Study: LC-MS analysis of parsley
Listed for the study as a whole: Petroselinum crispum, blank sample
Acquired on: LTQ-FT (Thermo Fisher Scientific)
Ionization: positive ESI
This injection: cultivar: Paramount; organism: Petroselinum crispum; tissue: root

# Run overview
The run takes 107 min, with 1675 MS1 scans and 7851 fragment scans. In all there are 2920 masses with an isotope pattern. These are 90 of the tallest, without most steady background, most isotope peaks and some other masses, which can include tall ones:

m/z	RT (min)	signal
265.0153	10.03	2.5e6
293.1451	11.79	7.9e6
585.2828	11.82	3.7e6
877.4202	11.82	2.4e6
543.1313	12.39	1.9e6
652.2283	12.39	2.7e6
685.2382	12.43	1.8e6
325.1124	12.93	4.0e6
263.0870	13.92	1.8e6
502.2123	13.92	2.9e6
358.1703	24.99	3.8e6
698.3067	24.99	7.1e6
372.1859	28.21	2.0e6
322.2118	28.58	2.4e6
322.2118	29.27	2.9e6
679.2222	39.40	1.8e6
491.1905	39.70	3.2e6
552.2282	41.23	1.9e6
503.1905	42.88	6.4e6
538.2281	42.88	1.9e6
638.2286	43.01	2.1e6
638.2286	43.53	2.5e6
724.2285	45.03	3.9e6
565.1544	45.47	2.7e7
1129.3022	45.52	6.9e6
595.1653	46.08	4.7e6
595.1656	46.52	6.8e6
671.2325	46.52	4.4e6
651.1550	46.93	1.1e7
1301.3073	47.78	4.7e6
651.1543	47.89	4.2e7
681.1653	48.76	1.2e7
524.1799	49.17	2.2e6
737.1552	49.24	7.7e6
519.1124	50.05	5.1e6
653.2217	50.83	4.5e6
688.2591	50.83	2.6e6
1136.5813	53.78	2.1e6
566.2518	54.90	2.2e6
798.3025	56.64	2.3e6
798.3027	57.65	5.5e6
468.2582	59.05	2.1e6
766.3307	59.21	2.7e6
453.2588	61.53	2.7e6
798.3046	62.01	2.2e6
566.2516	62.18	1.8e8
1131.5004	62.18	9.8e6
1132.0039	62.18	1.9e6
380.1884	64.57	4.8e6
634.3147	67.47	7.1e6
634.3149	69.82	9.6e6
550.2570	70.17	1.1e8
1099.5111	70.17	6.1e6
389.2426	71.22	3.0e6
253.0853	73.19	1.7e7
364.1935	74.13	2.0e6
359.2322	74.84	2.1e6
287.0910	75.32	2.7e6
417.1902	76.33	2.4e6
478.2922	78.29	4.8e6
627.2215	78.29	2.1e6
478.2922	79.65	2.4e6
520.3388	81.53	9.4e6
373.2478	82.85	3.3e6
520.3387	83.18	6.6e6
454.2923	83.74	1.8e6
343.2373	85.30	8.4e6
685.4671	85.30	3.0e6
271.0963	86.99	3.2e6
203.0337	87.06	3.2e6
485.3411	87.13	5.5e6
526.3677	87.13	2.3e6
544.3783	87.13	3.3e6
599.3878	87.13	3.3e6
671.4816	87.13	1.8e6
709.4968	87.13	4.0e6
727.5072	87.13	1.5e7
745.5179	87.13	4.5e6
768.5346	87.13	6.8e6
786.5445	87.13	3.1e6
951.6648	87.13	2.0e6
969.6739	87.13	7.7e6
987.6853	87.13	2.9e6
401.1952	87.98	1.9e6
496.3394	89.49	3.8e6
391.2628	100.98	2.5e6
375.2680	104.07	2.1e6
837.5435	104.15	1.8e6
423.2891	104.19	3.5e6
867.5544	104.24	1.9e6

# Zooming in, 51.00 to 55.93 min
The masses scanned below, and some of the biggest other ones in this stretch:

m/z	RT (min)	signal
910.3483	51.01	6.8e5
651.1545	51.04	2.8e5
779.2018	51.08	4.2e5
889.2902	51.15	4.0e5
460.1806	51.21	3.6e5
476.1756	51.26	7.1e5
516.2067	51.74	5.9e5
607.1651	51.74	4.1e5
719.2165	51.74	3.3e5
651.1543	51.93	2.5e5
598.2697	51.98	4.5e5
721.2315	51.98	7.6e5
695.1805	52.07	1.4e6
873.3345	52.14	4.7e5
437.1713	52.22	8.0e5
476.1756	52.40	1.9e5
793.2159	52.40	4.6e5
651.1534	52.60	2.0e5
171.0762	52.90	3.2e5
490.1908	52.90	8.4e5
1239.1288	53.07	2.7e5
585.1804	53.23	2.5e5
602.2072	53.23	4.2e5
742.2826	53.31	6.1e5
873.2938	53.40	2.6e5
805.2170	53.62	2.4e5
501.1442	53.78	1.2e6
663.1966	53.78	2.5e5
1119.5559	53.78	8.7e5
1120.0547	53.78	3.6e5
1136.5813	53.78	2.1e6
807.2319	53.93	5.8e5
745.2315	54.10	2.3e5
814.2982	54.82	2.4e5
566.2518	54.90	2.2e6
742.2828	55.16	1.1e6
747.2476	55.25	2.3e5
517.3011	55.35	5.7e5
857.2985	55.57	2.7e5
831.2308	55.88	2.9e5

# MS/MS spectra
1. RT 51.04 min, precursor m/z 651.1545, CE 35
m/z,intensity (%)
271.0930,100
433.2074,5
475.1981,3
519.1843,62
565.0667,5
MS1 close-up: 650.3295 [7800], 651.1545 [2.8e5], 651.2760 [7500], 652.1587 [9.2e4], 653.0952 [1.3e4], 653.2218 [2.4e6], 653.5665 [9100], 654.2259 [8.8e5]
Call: Composition C29H31O17+; not identified further. This scan alone may not settle the call. Much of the strong signal is not assigned to this ion.

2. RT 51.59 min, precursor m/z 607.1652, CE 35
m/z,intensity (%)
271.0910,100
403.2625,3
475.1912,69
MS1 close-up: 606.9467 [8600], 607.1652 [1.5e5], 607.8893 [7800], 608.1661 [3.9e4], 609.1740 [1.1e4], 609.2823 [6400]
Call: Ion formula probably C28H31O15+. This scan alone may not settle the call. Much of the strong signal is not assigned to this ion.

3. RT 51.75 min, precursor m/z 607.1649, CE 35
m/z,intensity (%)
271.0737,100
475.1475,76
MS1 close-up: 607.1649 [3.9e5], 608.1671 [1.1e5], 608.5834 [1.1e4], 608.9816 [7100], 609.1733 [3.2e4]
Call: Ion formula probably C28H31O15+. This scan alone may not settle the call.

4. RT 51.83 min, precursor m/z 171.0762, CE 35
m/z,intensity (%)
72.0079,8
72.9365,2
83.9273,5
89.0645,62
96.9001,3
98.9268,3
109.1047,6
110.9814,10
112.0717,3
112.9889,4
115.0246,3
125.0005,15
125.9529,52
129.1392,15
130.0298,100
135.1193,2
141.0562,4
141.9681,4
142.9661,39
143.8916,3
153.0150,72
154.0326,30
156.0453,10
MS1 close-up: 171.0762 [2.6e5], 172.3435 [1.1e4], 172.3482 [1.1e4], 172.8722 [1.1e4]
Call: Low-mass fragments fit 72.0079 C2H2NO2+. No formula scored well. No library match.

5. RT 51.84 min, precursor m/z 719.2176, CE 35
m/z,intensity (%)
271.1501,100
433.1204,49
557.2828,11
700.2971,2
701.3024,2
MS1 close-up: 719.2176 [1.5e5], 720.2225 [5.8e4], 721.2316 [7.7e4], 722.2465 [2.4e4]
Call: Ranked ion formulas (unconfirmed): C26H45N2O17P2+ 0.10. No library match.

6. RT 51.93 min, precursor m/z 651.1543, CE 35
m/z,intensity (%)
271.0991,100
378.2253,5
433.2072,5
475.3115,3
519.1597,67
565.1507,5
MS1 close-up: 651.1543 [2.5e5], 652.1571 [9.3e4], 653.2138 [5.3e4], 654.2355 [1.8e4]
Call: Ranked ion formulas (unconfirmed): C21H37N2O17P2+ 0.12; C23H32N4O16P+ 0.10. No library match.

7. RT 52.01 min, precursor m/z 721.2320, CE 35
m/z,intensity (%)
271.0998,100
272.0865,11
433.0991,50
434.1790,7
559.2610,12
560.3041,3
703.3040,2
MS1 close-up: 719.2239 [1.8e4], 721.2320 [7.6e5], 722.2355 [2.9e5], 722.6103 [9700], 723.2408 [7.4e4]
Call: No formula scored well. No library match.

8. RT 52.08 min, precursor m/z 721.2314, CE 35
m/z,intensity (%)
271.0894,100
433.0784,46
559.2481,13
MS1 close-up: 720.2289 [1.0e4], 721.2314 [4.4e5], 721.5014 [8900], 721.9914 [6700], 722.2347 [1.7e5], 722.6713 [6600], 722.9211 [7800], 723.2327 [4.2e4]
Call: Ranked ion formulas (unconfirmed): C29H41N2O19+ 0.18. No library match.

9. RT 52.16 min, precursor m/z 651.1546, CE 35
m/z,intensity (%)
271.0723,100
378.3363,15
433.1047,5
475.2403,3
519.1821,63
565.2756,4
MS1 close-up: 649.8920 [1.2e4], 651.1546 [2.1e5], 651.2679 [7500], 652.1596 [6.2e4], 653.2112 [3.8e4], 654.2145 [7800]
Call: Composition C29H31O17+; not identified further. This scan alone may not settle the call. Much of the strong signal is not assigned to this ion.

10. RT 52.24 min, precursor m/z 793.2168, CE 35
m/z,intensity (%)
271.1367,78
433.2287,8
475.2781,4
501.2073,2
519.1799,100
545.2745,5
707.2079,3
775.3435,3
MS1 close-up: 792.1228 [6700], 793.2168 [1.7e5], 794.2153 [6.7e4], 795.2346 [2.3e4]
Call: Ion formula probably C34H42NaO20+. This scan alone may not settle the call.

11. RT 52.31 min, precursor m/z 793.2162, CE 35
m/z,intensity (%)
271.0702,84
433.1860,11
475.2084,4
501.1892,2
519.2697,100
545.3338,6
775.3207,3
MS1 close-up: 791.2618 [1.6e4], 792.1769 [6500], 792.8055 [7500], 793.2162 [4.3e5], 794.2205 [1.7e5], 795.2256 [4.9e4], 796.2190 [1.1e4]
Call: Ion formula probably C34H42NaO20+. This scan alone may not settle the call.
Peak formulas, by exact mass:
- m/z 475.2084 C27H32NaO6+
- m/z 433.1860 C23H29O8+

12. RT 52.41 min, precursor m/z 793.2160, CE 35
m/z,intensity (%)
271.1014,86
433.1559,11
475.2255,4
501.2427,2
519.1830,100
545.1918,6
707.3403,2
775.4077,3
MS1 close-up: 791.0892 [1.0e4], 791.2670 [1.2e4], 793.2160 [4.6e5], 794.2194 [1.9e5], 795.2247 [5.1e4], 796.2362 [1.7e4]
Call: Ion formula probably C34H42NaO20+. This scan alone may not settle the call.
Peak formulas, by exact mass:
- m/z 519.1830 C24H32NaO11+
- m/z 271.1014 C9H19O9+

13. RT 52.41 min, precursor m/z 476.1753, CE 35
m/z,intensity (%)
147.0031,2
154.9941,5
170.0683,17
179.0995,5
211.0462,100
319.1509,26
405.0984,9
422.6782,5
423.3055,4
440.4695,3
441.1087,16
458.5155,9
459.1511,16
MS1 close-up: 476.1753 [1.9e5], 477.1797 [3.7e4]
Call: Formula only (level 4): ion C19H28F2N5O5S+; adduct uncertain.
Peak formulas, by exact mass:
- m/z 459.1511 C19H25F2N4O5S+ loss of NH3
- m/z 179.0995 C7H13F2N2O+

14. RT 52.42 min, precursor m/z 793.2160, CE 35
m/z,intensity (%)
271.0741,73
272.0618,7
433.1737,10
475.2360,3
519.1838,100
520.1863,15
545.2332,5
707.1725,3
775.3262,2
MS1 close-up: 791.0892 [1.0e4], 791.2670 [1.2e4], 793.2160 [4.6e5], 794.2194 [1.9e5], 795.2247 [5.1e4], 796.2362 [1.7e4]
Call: Ion formula probably C34H42NaO20+. This scan alone may not settle the call.
Peak formulas, by exact mass:
- m/z 271.0741 C17H12NaO2+

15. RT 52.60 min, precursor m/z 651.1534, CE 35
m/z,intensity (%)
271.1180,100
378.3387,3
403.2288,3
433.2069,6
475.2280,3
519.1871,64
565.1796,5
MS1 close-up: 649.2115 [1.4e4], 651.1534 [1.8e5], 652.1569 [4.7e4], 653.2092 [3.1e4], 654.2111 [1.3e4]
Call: Composition C29H31O17+; not identified further. This scan alone may not settle the call.
Peak formulas, by exact mass:
- m/z 519.1871 C26H31O11+ loss of C3O6
- m/z 271.1180 C13H19O6+

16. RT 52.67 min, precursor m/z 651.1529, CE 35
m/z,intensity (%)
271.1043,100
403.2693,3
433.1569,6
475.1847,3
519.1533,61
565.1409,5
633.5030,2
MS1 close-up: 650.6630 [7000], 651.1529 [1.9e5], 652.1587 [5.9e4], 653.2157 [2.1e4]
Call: Composition C29H31O17+; not identified further. This scan alone may not settle the call.

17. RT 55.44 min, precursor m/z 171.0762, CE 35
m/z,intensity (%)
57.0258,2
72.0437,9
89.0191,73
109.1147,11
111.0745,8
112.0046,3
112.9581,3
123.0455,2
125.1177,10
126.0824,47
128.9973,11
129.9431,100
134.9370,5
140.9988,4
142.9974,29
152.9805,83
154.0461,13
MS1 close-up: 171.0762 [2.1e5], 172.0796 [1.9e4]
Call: Low-mass fragments fit 72.0437 C3H6NO+. No formula scored well. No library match.

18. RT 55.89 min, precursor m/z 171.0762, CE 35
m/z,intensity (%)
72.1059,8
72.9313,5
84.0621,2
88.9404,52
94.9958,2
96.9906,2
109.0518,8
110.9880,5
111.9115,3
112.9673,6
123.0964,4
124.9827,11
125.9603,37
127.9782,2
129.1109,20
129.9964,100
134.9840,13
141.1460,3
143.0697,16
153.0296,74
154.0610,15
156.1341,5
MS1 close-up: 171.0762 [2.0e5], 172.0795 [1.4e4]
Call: No formula scored well. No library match.

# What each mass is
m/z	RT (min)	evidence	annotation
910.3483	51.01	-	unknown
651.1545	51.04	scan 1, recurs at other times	probably C29H31O17+ (the spectrum may be mixed) (perhaps background, or a peak's tail)
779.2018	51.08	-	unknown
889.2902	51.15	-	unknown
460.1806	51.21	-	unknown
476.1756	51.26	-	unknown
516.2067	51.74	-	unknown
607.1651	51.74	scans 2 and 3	tentatively C28H31O15+ (the spectrum may be mixed)
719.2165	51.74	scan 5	unknown
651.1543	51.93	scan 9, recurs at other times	probably C29H31O17+ (the spectrum may be mixed) (perhaps background, or a peak's tail)
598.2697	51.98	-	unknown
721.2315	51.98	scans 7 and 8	unknown
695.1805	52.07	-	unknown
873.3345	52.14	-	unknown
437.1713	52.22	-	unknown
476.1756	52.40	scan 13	C19H28F2N5O5S+
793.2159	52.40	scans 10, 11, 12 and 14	tentatively C34H42NaO20+
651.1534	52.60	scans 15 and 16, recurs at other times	probably C29H31O17+ (perhaps background, or a peak's tail)
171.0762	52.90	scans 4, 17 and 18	unknown
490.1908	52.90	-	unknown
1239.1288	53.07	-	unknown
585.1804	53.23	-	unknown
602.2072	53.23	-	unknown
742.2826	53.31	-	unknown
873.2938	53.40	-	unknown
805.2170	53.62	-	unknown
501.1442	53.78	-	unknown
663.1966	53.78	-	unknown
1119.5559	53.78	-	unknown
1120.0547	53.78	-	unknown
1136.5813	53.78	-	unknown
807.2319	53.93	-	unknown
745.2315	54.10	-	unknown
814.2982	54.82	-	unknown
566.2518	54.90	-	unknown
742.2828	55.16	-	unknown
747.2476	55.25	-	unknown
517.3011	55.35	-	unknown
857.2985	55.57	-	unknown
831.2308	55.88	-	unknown